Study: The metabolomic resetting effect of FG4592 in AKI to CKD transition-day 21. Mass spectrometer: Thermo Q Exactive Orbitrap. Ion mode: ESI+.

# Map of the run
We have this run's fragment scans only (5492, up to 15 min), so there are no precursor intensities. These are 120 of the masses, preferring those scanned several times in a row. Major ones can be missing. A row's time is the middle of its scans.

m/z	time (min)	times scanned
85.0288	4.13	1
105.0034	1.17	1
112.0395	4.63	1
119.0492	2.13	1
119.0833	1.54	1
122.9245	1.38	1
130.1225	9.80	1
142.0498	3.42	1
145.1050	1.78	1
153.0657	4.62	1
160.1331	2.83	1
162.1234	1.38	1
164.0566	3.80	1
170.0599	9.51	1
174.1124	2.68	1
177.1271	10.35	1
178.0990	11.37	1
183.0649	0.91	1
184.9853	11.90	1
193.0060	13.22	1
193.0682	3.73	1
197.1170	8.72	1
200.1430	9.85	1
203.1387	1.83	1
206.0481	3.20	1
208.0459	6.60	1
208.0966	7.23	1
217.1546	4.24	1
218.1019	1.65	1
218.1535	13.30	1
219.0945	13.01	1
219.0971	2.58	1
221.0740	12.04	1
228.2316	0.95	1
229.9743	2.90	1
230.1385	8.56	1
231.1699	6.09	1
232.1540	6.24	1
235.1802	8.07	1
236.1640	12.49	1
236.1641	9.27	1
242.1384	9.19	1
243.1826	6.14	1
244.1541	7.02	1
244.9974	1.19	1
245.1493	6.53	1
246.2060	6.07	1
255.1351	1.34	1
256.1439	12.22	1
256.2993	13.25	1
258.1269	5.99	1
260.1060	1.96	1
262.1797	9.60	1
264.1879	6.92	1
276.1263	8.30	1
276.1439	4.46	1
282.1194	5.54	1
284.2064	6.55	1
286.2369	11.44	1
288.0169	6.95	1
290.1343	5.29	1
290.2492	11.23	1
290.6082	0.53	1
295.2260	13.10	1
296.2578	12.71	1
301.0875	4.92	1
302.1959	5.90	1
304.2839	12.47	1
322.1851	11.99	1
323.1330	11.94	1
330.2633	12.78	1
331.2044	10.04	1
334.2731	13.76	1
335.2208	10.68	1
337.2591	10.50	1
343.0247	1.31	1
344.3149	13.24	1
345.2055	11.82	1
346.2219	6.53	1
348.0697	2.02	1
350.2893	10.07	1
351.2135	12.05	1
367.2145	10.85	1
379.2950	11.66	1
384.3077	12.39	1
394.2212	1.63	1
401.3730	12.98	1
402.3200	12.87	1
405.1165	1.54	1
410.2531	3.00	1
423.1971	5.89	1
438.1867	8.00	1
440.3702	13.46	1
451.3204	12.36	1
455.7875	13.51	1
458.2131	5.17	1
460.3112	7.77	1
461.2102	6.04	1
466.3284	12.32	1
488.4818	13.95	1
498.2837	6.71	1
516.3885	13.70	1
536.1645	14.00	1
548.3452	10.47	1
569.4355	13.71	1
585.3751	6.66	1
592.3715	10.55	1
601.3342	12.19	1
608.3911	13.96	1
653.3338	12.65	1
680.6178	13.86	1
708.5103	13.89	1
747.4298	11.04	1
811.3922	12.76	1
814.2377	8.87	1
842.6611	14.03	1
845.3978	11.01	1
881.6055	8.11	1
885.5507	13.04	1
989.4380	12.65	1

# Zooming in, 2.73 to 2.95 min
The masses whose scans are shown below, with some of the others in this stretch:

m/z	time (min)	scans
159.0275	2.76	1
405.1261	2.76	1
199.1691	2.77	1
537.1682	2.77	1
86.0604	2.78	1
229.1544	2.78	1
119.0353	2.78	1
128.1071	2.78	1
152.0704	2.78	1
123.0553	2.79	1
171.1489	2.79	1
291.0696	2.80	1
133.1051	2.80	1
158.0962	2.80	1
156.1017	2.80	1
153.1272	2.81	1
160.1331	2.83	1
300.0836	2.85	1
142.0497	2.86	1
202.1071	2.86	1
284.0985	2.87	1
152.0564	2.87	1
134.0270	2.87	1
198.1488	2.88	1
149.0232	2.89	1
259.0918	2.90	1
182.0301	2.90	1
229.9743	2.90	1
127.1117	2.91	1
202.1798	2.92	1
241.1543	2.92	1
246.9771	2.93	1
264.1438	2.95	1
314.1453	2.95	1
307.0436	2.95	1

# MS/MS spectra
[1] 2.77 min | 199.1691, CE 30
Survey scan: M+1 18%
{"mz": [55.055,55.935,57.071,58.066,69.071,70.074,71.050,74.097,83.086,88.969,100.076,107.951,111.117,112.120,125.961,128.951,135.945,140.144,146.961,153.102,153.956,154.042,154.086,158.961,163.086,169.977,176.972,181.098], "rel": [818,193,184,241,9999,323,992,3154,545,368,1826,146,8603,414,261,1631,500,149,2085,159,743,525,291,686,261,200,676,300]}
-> Ion formula C12H23O2+; adduct and structure open. A better scan would help confirm this.
Peaks:
55.055 = C4H7+ (loss of C8H16O2)
69.071 = C5H9+ (loss of C7H14O2)
71.050 = C4H7O+ (loss of C8H16O)
83.086 = C6H11+ (loss of C6H12O2)
111.117 = C8H15+ (loss of C4H8O2)

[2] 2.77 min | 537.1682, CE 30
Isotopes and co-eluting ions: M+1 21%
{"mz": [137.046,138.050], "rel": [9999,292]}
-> Best ion formula, uncertain: C20H25N8O10+.
Peaks:
137.046 = C5H5N4O+

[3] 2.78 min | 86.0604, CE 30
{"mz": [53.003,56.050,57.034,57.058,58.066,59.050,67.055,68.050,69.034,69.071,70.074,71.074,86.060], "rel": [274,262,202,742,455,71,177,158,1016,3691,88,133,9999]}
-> Fragments with one fitting formula: 69.034 C4H5O+. No formula scored well. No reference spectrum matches. The spectrum may be mixed.

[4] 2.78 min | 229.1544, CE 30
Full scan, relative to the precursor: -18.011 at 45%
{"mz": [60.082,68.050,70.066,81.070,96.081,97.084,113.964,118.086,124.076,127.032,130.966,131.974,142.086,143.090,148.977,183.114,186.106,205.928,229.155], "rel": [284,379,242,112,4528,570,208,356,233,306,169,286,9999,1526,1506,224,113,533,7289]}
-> [M]+ of C11H21N2O3; best candidate, uncertain: Tmap, CC(C(=O)N1CCCC1C(=O)[O-])[N+](C)(C)C.
Peaks:
96.081 = C6H10N+ (loss of C5H11NO3)
142.086 = C7H12NO2+ (loss of C4H9NO)
229.155 = C11H21N2O3+ precursor
Structure candidates, most likely first:
Tmap, CC(C(=O)N1CCCC1C(=O)[O-])[N+](C)(C)C as [M]+ 65%
C[N+](C)(C)CCC(=O)N1CCCC1C(=O)O as [M]+ (in silico) 3%
not listed 32%

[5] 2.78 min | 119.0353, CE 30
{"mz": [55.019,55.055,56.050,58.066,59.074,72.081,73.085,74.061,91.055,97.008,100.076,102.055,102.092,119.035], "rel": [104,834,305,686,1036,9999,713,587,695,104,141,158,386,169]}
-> No formula scored well. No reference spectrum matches. The spectrum may be mixed.

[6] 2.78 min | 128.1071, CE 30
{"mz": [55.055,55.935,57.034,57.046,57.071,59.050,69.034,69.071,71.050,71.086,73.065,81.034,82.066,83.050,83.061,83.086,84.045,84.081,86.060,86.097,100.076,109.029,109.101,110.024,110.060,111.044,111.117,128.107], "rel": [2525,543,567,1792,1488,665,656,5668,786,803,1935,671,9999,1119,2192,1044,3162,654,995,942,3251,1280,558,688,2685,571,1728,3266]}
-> C7H14NO+; most likely C7H13NO as [M+H]+. No structure assigned. The spectrum may be mixed.
Peaks:
55.055 = C4H7+ (loss of C3H7NO)
57.034 = C3H5O+ (loss of C4H9N)
57.071 = C4H9+ (loss of C3H5NO)
59.050 = C3H7O+ (loss of C4H7N)
69.034 = C4H5O+ (loss of C3H9N)
69.071 = C5H9+ (loss of C2H5NO)
71.050 = C4H7O+ (loss of C3H7N)
71.086 = C5H11+ (loss of C2H3NO)
73.065 = C4H9O+ (loss of C3H5N)
82.066 = C5H8N+ (loss of C2H6O)
83.050 = C5H7O+ (loss of C2H7N)
83.086 = C6H11+ (loss of CH3NO)
84.045 = C4H6NO+ (loss of C3H8)
84.081 = C5H10N+ (loss of C2H4O)
86.060 = C4H8NO+ (loss of C3H6)
86.097 = C5H12N+ (loss of C2H2O)
100.076 = C5H10NO+ (loss of C2H4)
128.107 = C7H14NO+ precursor

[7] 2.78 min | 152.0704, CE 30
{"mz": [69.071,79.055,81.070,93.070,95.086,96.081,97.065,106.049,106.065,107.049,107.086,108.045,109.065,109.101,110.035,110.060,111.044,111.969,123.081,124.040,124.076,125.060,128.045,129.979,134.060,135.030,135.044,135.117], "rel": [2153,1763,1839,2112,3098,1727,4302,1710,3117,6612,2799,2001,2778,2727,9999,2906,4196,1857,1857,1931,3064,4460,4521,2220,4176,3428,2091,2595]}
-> Ion formula C8H10NO2+; adduct and structure open. The spectrum may be mixed.
Peaks:
69.071 = C5H9+ (loss of C3HNO2)
79.055 = C6H7+ (loss of C2H3NO2)
81.070 = C6H9+ (loss of C2HNO2)
93.070 = C7H9+ (loss of CHNO2)
96.081 = C6H10N+ (loss of C2O2)
97.065 = C6H9O+ (loss of C2HNO)
106.065 = C7H8N+ (loss of CH2O2)
107.049 = C7H7O+ (loss of CH3NO)
108.045 = C6H6NO+ (loss of C2H4O)
109.065 = C7H9O+ (loss of HNCO)
110.060 = C6H8NO+ (loss of C2H2O)
111.044 = C6H7O2+ (loss of C2H3N)
124.040 = C6H6NO2+ (loss of C2H4)
124.076 = C7H10NO+ (loss of CO)
125.060 = C7H9O2+ (loss of HCN)
134.060 = C8H8NO+ (loss of H2O)
135.044 = C8H7O2+ (loss of NH3)

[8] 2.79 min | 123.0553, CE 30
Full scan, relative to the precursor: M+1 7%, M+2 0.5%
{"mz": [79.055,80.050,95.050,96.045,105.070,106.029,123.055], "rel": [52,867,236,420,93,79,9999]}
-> Ion formula C6H7N2O+; adduct and structure open. Likely class: Pyridines and derivatives.
Peaks:
80.050 = C5H6N+ (loss of HNCO)
96.045 = C5H6NO+ (loss of HCN)
106.029 = C6H4NO+ (loss of NH3)
123.055 = C6H7N2O+ precursor

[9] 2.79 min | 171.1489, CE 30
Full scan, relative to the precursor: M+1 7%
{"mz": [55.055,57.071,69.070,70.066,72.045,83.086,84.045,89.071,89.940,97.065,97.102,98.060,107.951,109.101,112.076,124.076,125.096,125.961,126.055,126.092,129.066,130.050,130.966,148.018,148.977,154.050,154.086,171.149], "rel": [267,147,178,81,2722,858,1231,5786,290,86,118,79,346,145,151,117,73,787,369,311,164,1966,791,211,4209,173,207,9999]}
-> Best ion formula, uncertain: C9H19N2O+.
Peaks:
55.055 = C4H7+ (loss of C5H12N2O)
72.045 = C3H6NO+ (loss of C6H13N)
83.086 = C6H11+ (loss of C3H8N2O)
84.045 = C4H6NO+ (loss of C5H13N)
89.071 = C3H9N2O+ (loss of C6H10)
126.092 = C7H12NO+ (loss of C2H7N)
171.149 = C9H19N2O+ precursor
Structure candidates for C9H18N2O [M+H]+, most likely first:
3-Cyclohexyl-1,1-dimethylurea, CN(C)C(=O)NC1CCCCC1 40%
not listed 60%

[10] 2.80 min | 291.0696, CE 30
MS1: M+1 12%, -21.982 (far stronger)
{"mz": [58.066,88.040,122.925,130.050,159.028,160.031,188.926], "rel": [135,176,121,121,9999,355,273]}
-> [M+Na]+ of C10H12N4O5, probably Inosine, O=c1nc[nH]c2c1ncn2C1OC(CO)C(O)C1O. Likely class: Purine nucleosides. This ion alone may not settle the call.
Peaks:
159.028 = C5H4N4NaO+ (loss of C5H8O4)

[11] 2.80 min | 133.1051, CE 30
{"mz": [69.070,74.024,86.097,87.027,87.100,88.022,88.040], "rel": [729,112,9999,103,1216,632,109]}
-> [M+H]+ of C6H13NO2; probably Isoleucine, CCC(C)C(N)C(=O)O or a near isomer. What was isolated is the M+1 isotope of that ion. The spectrum may be mixed.

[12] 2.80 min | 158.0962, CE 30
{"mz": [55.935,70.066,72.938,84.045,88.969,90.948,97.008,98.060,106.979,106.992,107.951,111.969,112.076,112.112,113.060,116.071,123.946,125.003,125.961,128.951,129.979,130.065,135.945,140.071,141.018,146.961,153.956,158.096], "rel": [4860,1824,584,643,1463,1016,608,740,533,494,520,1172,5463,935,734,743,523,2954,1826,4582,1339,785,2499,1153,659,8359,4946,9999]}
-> Fragments with one fitting formula: 130.065 C9H8N+, 70.066 C4H8N+. Commonly read as 70.066 (proline immonium), though other structures fit. No formula scored well. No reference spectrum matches. The spectrum may be mixed.

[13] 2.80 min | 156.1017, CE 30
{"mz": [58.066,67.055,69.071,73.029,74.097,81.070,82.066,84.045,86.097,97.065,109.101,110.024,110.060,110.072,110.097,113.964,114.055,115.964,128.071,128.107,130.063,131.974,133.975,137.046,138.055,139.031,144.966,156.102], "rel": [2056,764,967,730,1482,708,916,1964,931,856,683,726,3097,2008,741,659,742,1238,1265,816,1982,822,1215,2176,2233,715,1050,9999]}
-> Best ion formula, uncertain: C8H14NO2+. The spectrum may be mixed.
Peaks:
58.066 = C3H8N+ (loss of C5H6O2)
67.055 = C5H7+ (loss of C3H7NO2)
69.071 = C5H9+ (loss of C3H5NO2)
73.029 = C3H5O2+ (loss of C5H9N)
74.097 = C4H12N+ (loss of C4H2O2)
81.070 = C6H9+ (loss of C2H5NO2)
82.066 = C5H8N+ (loss of C3H6O2)
84.045 = C4H6NO+ (loss of C4H8O)
86.097 = C5H12N+ (loss of C3H2O2)
97.065 = C6H9O+ (loss of C2H5NO)
110.060 = C6H8NO+ (loss of C2H6O)
110.097 = C7H12N+ (loss of CH2O2)
114.055 = C5H8NO2+ (loss of C3H6)
128.071 = C6H10NO2+ (loss of C2H4)
128.107 = C7H14NO+ (loss of CO)
156.102 = C8H14NO2+ precursor

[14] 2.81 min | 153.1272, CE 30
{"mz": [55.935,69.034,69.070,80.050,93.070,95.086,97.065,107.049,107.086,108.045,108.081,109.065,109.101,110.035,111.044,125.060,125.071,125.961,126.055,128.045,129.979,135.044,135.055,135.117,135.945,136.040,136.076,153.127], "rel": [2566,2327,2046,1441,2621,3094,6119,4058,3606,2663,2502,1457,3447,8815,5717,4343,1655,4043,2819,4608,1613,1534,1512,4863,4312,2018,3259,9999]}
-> Ion formula C10H17O+; adduct and structure open. The spectrum may be mixed.

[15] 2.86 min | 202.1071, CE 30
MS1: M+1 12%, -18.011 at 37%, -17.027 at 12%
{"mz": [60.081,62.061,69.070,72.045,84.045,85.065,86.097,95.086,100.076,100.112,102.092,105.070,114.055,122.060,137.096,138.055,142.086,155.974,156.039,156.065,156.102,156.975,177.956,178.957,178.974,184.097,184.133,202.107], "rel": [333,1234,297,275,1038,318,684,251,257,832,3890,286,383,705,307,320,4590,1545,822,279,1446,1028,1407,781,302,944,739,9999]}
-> Ion formula C9H16NO4+; adduct and structure open.
Peaks:
60.081 = C3H10N+ (loss of C6H6O4)
62.061 = C2H8NO+ (loss of C7H8O3)
69.070 = C5H9+ (loss of C4H7NO4)
72.045 = C3H6NO+ (loss of C6H10O3)
84.045 = C4H6NO+ (loss of C5H10O3)
85.065 = C5H9O+ (loss of C4H7NO3)
86.097 = C5H12N+ (loss of C4H4O4)
95.086 = C7H11+ (loss of C2H5NO4)
100.076 = C5H10NO+ (loss of C4H6O3)
100.112 = C6H14N+ (loss of C3H2O4)
102.092 = C5H12NO+ (loss of C4H4O3)
105.070 = C8H9+
114.055 = C5H8NO2+ (loss of C4H8O2)
122.060 = C7H8NO+
138.055 = C7H8NO2+
142.086 = C7H12NO2+ (loss of C2H4O2)
156.102 = C8H14NO2+ (loss of CH2O2)
184.097 = C9H14NO3+ (loss of H2O)
202.107 = C9H16NO4+ precursor

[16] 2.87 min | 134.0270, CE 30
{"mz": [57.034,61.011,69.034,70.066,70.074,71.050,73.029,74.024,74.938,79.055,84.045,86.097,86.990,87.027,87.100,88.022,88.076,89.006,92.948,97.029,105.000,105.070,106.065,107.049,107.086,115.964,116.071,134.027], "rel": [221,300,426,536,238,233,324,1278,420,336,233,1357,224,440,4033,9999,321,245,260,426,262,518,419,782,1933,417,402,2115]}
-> C4H8NO2S+; most likely C4H7NO2S as [M+H]+. No structure assigned.
Peaks:
69.034 = C4H5O+ (loss of H3NOS)
70.066 = C4H8N+ (loss of O2S)
74.024 = C2H4NO2+ (loss of C2H4S)
88.022 = C3H6NS+ (loss of CH2O2)
134.027 = C4H8NO2S+ precursor
Structure candidates for C4H7NO2S [M+H]+, most likely first:
Thiazolidine-4-carboxylic acid, O=C(O)C1CSCN1 24%
2-amino-4-sulfanylidenebutanoic acid, NC(CC=S)C(=O)O 5%
3,4-dihydro-2H-1,3-thiazole-1-carboxylic acid, O=C(O)S1=CCNC1 3%
not listed 68%

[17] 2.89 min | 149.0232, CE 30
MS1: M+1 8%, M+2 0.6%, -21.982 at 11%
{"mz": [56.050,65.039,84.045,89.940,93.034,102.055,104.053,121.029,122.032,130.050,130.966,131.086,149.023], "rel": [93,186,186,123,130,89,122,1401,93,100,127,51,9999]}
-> Ion formula C8H5O3+; adduct and structure open. May be an in-source fragment.
Peaks:
65.039 = C5H5+ (loss of C3O3)
93.034 = C6H5O+ (loss of C2O2)
121.029 = C7H5O2+ (loss of CO)
149.023 = C8H5O3+ precursor

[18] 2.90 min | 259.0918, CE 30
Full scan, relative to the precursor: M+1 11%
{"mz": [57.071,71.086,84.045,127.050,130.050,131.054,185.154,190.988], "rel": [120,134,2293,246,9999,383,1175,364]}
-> Ion formula C10H15N2O6+; adduct and structure open. Likely class: Carboxylic acids and derivatives.
Peaks:
84.045 = C4H6NO+ (loss of C6H9NO5)
130.050 = C5H8NO3+ (loss of C5H7NO3)

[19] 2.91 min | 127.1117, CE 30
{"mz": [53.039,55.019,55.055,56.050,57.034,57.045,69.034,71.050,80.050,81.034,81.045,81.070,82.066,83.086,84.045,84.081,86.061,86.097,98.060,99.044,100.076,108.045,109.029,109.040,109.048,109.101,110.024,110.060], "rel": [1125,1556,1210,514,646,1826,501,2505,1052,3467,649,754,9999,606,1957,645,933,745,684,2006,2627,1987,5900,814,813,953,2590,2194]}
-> C8H15O+; most likely C8H14O as [M+H]+. No structure assigned. The spectrum may be mixed.

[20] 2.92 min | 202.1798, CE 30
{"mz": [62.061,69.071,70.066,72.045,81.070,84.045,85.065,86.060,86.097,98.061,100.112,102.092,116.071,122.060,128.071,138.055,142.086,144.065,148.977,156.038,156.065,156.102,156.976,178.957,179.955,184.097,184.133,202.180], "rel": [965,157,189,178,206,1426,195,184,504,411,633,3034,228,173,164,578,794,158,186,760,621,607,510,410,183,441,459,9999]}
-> Ion formula C11H24NO2+; adduct and structure open.
Peaks:
62.061 = C2H8NO+ (loss of C9H16O)
69.071 = C5H9+ (loss of C6H15NO2)
70.066 = C4H8N+ (loss of C7H16O2)
72.045 = C3H6NO+ (loss of C8H18O)
81.070 = C6H9+
84.045 = C4H6NO+
85.065 = C5H9O+ (loss of C6H15NO)
86.060 = C4H8NO+ (loss of C7H16O)
86.097 = C5H12N+ (loss of C6H12O2)
98.061 = C5H8NO+
100.112 = C6H14N+ (loss of C5H10O2)
102.092 = C5H12NO+ (loss of C6H12O)
116.071 = C5H10NO2+ (loss of C6H14)
202.180 = C11H24NO2+ precursor
Structure candidates for C11H23NO2 [M+H]+, most likely first:
4-Hydroxy-1-(2-hydroxyethyl)-2,2,6,6-tetramethylpiperidine, CC1(C)CC(O)CC(C)(C)N1CCO 10%
not listed 90%

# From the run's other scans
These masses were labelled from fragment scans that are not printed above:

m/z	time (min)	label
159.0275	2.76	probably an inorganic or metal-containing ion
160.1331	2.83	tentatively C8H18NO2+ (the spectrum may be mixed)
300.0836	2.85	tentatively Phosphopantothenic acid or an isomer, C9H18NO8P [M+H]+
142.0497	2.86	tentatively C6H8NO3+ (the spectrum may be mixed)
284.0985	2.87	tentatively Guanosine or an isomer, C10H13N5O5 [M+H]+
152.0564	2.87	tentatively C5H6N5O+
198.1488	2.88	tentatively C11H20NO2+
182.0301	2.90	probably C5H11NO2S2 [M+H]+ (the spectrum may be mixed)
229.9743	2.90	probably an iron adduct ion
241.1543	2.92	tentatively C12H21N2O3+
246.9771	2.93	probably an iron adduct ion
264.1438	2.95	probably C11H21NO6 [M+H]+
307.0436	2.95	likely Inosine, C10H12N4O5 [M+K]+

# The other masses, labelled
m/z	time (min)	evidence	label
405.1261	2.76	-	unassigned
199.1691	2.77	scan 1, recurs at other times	probably C12H23O2+ (perhaps background, or a peak's tail)
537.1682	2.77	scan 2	tentatively C20H25N8O10+
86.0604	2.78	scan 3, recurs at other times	unassigned (perhaps background, or a peak's tail)
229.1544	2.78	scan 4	tentatively Tmap, C11H21N2O3 [M]+
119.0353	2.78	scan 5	unassigned
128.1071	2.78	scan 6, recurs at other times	probably C7H13NO [M+H]+ (the spectrum may be mixed) (perhaps background, or a peak's tail)
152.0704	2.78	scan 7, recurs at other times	C8H10NO2+ (the spectrum may be mixed) (perhaps background, or a peak's tail)
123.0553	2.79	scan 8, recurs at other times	C6H7N2O+ (perhaps background, or a peak's tail)
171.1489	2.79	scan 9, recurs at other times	tentatively C9H19N2O+ (perhaps background, or a peak's tail)
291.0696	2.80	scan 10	likely Inosine, C10H12N4O5 [M+Na]+
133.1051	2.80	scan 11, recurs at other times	perhaps an isotope peak of C6H14NO2+ (perhaps background, or a peak's tail)
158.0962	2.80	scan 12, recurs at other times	unassigned (perhaps background, or a peak's tail)
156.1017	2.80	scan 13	tentatively C8H14NO2+ (the spectrum may be mixed)
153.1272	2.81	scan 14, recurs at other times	probably C10H17O+ (the spectrum may be mixed) (perhaps background, or a peak's tail)
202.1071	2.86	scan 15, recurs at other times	C9H16NO4+ (perhaps background, or a peak's tail)
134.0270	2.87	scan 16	probably C4H7NO2S [M+H]+
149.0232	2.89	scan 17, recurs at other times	C8H5O3+ (perhaps background, or a peak's tail)
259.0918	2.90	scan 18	C10H15N2O6+
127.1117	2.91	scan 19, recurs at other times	probably C8H14O [M+H]+ (the spectrum may be mixed) (perhaps background, or a peak's tail)
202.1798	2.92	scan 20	C11H24NO2+
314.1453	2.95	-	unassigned